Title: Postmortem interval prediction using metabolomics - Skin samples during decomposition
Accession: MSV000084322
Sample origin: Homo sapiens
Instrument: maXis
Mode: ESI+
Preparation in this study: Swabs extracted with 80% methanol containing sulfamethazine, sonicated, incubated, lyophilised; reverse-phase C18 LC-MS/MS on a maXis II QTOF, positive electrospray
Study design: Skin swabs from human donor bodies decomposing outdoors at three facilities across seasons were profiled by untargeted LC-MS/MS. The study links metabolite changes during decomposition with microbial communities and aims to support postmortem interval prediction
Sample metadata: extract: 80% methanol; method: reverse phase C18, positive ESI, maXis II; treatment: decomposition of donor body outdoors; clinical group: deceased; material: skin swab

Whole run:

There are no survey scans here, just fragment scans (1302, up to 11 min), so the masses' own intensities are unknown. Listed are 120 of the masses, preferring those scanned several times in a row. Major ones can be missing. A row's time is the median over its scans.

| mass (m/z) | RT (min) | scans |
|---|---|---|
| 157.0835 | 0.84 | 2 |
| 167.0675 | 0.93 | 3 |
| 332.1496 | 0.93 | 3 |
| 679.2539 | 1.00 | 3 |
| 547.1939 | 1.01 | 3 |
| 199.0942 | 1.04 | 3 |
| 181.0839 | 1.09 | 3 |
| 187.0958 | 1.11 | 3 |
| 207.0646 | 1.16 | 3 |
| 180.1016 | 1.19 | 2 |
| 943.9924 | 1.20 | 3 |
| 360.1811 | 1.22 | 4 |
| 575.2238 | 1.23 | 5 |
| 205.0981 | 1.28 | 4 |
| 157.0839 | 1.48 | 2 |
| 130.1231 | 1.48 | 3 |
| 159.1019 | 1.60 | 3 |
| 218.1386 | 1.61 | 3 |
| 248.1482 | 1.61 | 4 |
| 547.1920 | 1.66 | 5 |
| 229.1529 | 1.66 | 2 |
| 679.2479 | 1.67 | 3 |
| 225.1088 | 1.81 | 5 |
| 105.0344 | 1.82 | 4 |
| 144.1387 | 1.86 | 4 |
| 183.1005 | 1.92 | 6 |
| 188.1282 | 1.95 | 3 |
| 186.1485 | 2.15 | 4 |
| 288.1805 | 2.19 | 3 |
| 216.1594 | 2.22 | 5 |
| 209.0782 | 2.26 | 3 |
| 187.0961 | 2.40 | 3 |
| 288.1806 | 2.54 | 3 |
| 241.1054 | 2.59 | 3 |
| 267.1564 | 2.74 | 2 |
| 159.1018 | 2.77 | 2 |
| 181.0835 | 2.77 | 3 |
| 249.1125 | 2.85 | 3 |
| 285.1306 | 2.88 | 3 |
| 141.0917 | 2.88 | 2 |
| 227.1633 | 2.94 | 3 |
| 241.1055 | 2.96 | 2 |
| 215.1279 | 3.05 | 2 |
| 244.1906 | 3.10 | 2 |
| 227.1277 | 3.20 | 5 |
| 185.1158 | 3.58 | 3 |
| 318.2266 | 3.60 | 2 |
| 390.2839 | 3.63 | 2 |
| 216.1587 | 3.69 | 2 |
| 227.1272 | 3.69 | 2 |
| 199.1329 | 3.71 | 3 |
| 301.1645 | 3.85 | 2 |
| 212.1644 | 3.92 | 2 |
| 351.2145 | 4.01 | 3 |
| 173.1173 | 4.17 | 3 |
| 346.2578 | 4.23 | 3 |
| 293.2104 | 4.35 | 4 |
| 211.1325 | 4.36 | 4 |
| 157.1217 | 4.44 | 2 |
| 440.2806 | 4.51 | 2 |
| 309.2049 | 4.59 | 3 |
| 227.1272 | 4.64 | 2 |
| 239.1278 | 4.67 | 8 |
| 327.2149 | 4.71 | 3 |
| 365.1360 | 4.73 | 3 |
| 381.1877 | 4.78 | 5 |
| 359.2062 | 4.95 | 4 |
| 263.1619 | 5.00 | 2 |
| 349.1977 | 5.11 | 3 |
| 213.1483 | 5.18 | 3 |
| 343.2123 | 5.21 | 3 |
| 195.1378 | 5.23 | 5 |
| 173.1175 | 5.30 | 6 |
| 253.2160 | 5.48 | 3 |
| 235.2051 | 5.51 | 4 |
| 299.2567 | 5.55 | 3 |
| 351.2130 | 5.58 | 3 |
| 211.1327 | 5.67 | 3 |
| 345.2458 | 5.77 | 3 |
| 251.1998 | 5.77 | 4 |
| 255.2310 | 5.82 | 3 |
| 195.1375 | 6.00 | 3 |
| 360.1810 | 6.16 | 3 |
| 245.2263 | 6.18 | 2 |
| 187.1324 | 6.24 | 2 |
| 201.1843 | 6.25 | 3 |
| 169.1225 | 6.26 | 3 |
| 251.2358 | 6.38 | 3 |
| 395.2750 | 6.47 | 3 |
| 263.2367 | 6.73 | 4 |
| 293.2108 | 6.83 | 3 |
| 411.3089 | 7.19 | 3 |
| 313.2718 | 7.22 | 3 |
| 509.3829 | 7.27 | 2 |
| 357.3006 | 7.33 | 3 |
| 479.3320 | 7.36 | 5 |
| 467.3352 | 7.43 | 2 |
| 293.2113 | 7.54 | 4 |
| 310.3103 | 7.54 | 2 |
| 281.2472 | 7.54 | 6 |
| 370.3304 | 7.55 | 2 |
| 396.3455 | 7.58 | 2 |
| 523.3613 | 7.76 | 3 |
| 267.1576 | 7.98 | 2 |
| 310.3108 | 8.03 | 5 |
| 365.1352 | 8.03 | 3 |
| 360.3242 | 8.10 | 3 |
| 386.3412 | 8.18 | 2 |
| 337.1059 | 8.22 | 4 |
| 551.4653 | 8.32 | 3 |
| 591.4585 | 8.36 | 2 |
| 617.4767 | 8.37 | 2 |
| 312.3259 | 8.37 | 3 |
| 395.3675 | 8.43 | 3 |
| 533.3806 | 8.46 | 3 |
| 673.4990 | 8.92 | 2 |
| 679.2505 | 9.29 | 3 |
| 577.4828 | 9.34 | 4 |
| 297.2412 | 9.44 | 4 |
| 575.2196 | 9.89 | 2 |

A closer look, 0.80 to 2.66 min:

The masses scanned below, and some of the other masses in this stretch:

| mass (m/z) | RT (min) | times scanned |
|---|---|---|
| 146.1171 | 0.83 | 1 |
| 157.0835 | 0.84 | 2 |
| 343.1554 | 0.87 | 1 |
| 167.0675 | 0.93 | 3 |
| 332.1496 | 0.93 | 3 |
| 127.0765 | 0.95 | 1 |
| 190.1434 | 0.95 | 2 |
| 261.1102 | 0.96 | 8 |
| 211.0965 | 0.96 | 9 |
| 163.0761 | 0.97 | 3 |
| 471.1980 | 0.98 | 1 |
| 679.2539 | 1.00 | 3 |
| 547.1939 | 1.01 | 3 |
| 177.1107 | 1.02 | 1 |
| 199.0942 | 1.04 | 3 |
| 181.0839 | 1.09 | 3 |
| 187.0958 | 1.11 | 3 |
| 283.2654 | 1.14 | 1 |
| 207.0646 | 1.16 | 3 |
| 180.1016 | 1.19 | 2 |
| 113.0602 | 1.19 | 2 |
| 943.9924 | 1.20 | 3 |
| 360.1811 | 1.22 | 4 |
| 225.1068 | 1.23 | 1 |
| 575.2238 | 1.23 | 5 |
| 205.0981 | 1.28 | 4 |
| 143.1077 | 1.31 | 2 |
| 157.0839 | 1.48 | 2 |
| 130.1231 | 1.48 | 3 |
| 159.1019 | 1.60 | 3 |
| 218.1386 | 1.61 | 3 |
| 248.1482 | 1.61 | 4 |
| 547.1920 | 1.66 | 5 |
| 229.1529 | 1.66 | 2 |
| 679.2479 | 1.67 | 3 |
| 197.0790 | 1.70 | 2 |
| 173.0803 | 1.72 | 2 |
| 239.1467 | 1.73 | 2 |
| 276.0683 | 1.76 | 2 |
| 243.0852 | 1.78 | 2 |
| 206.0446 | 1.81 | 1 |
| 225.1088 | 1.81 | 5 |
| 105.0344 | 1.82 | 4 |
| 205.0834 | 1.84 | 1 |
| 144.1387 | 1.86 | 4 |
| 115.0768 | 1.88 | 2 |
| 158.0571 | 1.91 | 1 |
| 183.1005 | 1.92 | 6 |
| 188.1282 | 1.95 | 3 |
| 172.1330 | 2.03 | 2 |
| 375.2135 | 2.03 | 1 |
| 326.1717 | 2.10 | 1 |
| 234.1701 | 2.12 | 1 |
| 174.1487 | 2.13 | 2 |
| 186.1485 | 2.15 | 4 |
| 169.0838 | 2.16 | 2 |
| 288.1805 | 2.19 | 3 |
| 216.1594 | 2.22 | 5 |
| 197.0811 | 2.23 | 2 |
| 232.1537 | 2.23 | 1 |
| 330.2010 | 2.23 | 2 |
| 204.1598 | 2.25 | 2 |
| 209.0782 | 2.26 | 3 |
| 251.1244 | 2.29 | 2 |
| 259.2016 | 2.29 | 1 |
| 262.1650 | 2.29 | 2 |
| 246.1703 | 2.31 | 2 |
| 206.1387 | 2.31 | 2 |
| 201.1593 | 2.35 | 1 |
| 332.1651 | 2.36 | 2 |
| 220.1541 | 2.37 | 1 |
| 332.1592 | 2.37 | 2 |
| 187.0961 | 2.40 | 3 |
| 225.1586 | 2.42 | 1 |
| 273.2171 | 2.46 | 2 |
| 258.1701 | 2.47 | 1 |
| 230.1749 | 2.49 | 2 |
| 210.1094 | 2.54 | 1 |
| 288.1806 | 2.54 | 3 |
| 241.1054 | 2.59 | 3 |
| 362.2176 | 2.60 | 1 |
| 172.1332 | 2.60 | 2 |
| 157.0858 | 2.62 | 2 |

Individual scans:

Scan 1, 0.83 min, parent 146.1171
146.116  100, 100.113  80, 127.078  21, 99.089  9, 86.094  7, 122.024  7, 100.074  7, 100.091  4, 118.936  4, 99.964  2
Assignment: Ranked ion formulas (unconfirmed): C7H16NO2+ 0.25. Losses from the precursor: CH2O2 to 100.113. Low-mass fragments fit 100.113 C6H14N+.

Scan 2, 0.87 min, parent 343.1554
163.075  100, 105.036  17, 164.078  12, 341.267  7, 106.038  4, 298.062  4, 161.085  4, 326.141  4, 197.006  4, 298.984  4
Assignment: [M+H]+ of C20H22O5, probably Di(propylene glycol) dibenzoate, CC(COCC(C)OC(=O)c1ccccc1)OC(=O)c1ccccc1. This scan alone may not settle the call. Estimated probability 0.76.
Candidates for C20H22O5 [M+H]+, with the chance of each: Di(propylene glycol) dibenzoate, CC(COCC(C)OC(=O)c1ccccc1)OC(=O)c1ccccc1: 76%; 3-(3-benzoyloxypropoxy)propyl benzoate, O=C(OCCCOCCCOC(=O)c1ccccc1)c1ccccc1: 6%; 2-(2-benzoyloxypropoxy)propyl benzoate, CC(COC(=O)c1ccccc1)OCC(C)OC(=O)c1ccccc1: 5%; none of these: 13%
Peaks: 163.075 C10H11O2+ (*CC(C)OC(=O)c1ccccc1)

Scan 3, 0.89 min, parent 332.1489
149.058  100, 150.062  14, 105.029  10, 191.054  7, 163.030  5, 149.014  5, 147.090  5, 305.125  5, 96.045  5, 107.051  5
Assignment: The ion is C18H22NO5+. This scan alone may not settle the call. Some main peaks are unassigned, so the spectrum may be mixed.

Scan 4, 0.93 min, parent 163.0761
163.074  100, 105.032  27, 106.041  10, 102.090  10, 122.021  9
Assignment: Best ion formula, uncertain: C10H11O2+. Estimated probability 0.57.
Candidates for C10H10O2 [M+H]+, with the chance of each: Benzoylacetone, CC(=O)CC(=O)c1ccccc1: 30%; Allyl benzoate, C=CCOC(=O)c1ccccc1: 4%; none of these: 66%
Peaks: 105.032 C7H5O+ (loss of C3H6O); 163.074 precursor

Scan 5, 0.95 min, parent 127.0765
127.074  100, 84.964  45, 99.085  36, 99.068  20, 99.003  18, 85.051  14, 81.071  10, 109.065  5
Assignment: Best ion formula, uncertain: C7H11O2+. This scan alone may not settle the call.

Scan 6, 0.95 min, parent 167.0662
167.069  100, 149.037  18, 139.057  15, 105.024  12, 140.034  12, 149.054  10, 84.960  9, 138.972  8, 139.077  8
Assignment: Best ion formula, uncertain: C5H7N6O+. This scan alone may not settle the call.

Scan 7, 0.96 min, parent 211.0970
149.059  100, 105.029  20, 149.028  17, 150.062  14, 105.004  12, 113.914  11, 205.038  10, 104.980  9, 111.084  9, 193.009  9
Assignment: [M+H]+ of C11H14O4, probably 2-(2-Hydroxyethoxy)ethyl benzoate, O=C(OCCOCCO)c1ccccc1. This scan alone may not settle the call. Estimated probability 0.71.
Candidates for C11H14O4 [M+H]+, with the chance of each: 2-(2-Hydroxyethoxy)ethyl benzoate, O=C(OCCOCCO)c1ccccc1: 71%; none of these: 29%
Peaks: 149.059 C9H9O2+ (*CCOC(=O)c1ccccc1)

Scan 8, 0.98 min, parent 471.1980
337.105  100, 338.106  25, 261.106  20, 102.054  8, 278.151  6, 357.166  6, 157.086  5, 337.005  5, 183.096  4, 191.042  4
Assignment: Likely formula C24H32O8 ([M+Na]+, ion C24H32NaO8+). This scan alone may not settle the call. Estimated probability 0.76.
Peaks: 157.086 C8H13O3+; 337.105 C18H18NaO5+ (loss of C6H14O3)

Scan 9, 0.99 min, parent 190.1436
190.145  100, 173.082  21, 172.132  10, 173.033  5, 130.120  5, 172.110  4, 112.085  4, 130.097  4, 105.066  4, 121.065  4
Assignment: Best ion formula, uncertain: C9H20NO3+. Another ion of the same compound would help confirm this.

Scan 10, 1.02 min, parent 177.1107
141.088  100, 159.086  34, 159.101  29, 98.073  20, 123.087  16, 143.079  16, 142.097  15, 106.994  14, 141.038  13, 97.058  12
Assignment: The ion is C8H17O4+. This scan alone may not settle the call.

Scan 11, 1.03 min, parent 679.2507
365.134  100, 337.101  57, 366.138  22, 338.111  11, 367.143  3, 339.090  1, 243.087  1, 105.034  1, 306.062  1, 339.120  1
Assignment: Ranked ion formulas (unconfirmed): C40H39O10+ 0.14.

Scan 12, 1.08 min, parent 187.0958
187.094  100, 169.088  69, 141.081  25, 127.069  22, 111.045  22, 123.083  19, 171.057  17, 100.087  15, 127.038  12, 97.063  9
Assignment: Best ion formula, uncertain: C9H15O4+. This scan alone may not settle the call.

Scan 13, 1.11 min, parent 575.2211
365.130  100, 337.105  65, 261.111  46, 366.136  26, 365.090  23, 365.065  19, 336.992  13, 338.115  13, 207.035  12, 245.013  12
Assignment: Likely formula C31H36O9 ([M+Na]+, ion C31H36NaO9+). This scan alone may not settle the call. Estimated probability 0.72.
Peaks: 365.090 C17H17O9+

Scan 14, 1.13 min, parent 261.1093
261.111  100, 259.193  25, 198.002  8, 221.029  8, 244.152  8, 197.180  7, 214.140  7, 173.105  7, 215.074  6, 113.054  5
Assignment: The ion is C13H18NaO4+. Another ion of the same compound would help confirm this.

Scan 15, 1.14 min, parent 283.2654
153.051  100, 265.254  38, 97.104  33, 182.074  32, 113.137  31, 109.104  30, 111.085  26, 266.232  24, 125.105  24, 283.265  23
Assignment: Best ion formula, uncertain: C18H35O2+. This scan alone may not settle the call. Some main peaks are unassigned, so the spectrum may be mixed.

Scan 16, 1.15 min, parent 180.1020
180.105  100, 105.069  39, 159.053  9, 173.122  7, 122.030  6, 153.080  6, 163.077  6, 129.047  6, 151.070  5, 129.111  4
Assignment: Ranked ion formulas (unconfirmed): C10H14NO2+ 0.33. Losses from the precursor: NH3 to 163.077.

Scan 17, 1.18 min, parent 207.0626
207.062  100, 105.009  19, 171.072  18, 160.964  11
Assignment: Best ion formula, uncertain: C9H12NaO4+. This scan alone may not settle the call.

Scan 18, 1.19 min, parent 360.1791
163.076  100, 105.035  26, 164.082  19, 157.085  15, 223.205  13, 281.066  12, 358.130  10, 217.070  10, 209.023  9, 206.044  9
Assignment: Best ion formula, uncertain: C20H26NO5+. Estimated probability 0.57.
Peaks: 157.085 C8H13O3+; 163.076 C10H11O2+ (loss of C10H15NO3); 206.044 C10H8NO4+ (loss of C10H18O)

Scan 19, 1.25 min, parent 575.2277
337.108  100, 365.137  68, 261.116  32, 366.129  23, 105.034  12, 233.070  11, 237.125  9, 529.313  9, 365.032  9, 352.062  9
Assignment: Likely formula C31H36O9 ([M+Na]+, ion C31H36NaO9+). This scan alone may not settle the call. Estimated probability 0.74.
Peaks: 105.034 C7H5O+

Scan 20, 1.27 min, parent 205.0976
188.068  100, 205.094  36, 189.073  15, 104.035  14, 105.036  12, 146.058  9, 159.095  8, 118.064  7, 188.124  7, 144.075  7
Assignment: Likely formula C11H12N2O2 ([M+H]+, ion C11H13N2O2+).

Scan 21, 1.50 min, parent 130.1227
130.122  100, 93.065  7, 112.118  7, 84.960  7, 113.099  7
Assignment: Best ion formula, uncertain: C7H16NO+.

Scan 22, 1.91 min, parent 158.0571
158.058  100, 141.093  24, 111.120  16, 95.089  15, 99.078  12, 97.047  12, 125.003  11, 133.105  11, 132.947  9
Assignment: Best ion formula, uncertain: C8H9NNaO+. Another ion of the same compound would help confirm this.

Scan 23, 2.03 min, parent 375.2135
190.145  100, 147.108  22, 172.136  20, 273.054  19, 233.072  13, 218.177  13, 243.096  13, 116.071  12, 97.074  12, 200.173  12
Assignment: Losses from the precursor: C8H13NO5 to 172.136. Low-mass fragments fit 116.071 C5H10NO2+.

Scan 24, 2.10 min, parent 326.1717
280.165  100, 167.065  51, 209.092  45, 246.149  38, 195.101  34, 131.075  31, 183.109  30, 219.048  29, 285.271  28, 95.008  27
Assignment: Ranked ion formulas (unconfirmed): C15H24N3O5+ 0.13. Losses from the precursor: CH2O2 to 280.165.

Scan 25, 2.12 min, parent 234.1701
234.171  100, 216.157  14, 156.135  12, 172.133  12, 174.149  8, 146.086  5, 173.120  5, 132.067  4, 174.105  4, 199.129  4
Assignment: Best ion formula, uncertain: C11H24NO4+. Another ion of the same compound would help confirm this.

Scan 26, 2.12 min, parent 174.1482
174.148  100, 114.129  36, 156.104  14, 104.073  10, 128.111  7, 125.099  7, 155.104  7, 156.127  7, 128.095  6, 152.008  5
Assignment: Likely formula C9H19NO2 ([M+H]+, ion C9H20NO2+).

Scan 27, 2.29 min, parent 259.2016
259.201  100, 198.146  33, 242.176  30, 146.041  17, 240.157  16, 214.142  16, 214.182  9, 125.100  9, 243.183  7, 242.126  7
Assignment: The ion is C13H27N2O3+. This scan alone may not settle the call.

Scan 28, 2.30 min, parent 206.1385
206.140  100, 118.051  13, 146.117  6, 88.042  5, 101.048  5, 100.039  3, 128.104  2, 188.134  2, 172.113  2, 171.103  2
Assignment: The ion is C9H20NO4+. Estimated probability 0.99.
Peaks: 100.039 C4H6NO2+; 118.051 C4H8NO3+ (loss of C5H12O); 146.117 C7H16NO2+ (loss of C2H4O2); 171.103 C9H15O3+ (loss of H2O + NH3); 206.140 precursor

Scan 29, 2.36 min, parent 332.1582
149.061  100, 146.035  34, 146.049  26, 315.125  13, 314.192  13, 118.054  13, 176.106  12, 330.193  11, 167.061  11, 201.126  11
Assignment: Ranked ion formulas (unconfirmed): C17H22N3O4+ 0.10.

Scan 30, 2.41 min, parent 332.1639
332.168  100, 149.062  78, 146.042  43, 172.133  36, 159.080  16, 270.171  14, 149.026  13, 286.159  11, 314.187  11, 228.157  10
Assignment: Losses from the precursor: CH2O2 to 286.159.

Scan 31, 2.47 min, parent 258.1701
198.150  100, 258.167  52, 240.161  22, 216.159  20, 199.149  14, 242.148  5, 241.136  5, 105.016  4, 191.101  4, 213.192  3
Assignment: Likely formula C13H23NO4 ([M+H]+, ion C13H24NO4+). Estimated probability 0.92.
Peaks: 198.150 C11H20NO2+ (loss of C2H4O2); 216.159 C11H22NO3+ (loss of C2H2O); 240.161 C13H22NO3+ (loss of H2O); 258.167 precursor

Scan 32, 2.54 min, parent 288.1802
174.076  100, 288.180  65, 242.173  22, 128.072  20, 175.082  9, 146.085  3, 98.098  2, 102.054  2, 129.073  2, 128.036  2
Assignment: Likely formula C14H25NO5 ([M+H]+, ion C14H26NO5+). Estimated probability 0.96. Class: Carboxylic acids and derivatives.
Peaks: 128.072 C6H10NO2+ (loss of C8H16O3); 174.076 C7H12NO4+ (loss of C7H14O); 242.173 C13H24NO3+ (loss of CH2O2); 288.180 precursor

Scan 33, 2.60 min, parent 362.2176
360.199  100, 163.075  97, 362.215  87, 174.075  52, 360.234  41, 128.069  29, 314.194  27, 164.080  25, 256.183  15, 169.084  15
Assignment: Unassigned.

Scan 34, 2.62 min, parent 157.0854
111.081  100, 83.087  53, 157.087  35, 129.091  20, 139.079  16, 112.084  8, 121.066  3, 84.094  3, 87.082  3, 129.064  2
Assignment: The ion is C8H13O3+. Estimated probability 1.00.
Peaks: 83.087 C6H11+ (loss of C2H2O3); 111.081 C7H11O+ (loss of CH2O2); 129.091 C7H13O2+ (loss of CO); 157.087 precursor

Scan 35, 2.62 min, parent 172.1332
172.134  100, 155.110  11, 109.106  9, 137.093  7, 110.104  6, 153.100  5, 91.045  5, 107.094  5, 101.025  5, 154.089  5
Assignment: Best ion formula, uncertain: C9H18NO2+.

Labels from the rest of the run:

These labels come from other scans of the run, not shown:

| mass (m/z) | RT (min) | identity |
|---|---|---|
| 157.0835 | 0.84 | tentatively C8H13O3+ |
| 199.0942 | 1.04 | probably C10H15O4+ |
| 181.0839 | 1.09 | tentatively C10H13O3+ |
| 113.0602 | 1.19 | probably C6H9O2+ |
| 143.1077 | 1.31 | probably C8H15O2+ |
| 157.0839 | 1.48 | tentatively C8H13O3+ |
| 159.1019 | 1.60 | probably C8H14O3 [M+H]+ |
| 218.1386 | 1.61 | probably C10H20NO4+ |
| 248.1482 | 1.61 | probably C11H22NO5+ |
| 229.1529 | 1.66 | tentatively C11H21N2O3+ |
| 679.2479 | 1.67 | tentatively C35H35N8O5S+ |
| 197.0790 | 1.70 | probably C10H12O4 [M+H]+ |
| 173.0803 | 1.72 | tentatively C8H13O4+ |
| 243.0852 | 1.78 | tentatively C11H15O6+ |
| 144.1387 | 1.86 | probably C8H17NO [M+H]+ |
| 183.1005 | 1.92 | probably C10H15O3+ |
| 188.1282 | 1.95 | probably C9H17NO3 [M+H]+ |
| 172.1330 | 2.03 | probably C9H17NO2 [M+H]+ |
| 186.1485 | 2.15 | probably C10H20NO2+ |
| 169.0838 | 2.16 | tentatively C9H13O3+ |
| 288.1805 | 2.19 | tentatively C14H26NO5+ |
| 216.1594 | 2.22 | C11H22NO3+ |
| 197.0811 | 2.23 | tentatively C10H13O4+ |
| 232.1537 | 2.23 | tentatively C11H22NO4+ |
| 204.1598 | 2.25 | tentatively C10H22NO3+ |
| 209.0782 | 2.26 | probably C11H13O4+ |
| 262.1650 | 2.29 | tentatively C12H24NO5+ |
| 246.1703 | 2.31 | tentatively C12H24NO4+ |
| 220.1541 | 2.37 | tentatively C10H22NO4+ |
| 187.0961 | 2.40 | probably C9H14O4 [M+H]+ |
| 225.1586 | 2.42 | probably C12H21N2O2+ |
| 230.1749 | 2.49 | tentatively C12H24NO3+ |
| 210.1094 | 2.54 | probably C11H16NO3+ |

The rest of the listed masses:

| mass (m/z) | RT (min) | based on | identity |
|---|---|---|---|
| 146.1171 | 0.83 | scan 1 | unknown |
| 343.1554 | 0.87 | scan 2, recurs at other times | likely Di(propylene glycol) dibenzoate, C20H22O5 [M+H]+, usually a lab contaminant (perhaps background, or a peak's tail) |
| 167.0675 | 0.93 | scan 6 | tentatively C5H7N6O+ |
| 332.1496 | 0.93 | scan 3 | probably C18H22NO5+ (the spectrum may be mixed) |
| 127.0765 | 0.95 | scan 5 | tentatively C7H11O2+ |
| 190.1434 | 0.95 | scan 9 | tentatively C9H20NO3+ |
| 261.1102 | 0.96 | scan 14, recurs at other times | probably C13H18NaO4+ (perhaps background, or a peak's tail) |
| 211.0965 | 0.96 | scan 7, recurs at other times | likely 2-(2-Hydroxyethoxy)ethyl benzoate, C11H14O4 [M+H]+, usually a lab contaminant (perhaps background, or a peak's tail) |
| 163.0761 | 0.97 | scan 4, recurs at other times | tentatively C10H11O2+ (perhaps background, or a peak's tail) |
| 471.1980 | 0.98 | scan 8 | probably C24H32O8 [M+Na]+ |
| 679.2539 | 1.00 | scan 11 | unknown |
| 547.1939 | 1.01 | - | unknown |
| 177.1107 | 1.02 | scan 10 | probably C8H17O4+ |
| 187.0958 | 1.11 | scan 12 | tentatively C9H15O4+ |
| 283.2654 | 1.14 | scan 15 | tentatively C18H35O2+ (the spectrum may be mixed) |
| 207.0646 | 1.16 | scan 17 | tentatively C9H12NaO4+ |
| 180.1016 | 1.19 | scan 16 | unknown |
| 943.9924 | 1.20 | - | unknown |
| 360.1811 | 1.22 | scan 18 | tentatively C20H26NO5+ |
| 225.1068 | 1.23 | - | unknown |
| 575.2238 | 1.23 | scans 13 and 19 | probably C31H36O9 [M+Na]+ |
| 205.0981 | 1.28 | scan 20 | probably C11H12N2O2 [M+H]+ |
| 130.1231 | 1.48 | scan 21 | tentatively C7H16NO+ |
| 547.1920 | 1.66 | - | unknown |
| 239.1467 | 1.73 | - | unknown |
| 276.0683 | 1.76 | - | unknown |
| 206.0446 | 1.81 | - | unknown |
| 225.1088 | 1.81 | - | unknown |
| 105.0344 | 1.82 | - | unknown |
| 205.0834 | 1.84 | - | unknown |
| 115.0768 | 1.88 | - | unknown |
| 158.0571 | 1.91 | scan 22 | tentatively C8H9NNaO+ |
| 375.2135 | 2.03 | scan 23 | unknown |
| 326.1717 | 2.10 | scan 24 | unknown |
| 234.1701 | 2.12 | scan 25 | tentatively C11H24NO4+ |
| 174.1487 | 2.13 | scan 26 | probably C9H19NO2 [M+H]+ |
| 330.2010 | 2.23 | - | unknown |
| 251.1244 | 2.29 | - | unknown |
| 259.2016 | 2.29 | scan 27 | probably C13H27N2O3+ |
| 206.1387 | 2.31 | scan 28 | C9H20NO4+ |
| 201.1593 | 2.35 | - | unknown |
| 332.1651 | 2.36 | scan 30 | unknown |
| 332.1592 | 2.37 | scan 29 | unknown |
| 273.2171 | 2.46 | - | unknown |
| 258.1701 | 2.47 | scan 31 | probably C13H23NO4 [M+H]+ |
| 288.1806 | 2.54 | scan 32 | probably C14H25NO5 [M+H]+ |
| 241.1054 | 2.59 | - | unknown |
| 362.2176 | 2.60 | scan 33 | unknown |
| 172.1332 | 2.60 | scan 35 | tentatively C9H18NO2+ |
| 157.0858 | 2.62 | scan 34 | C8H13O3+ |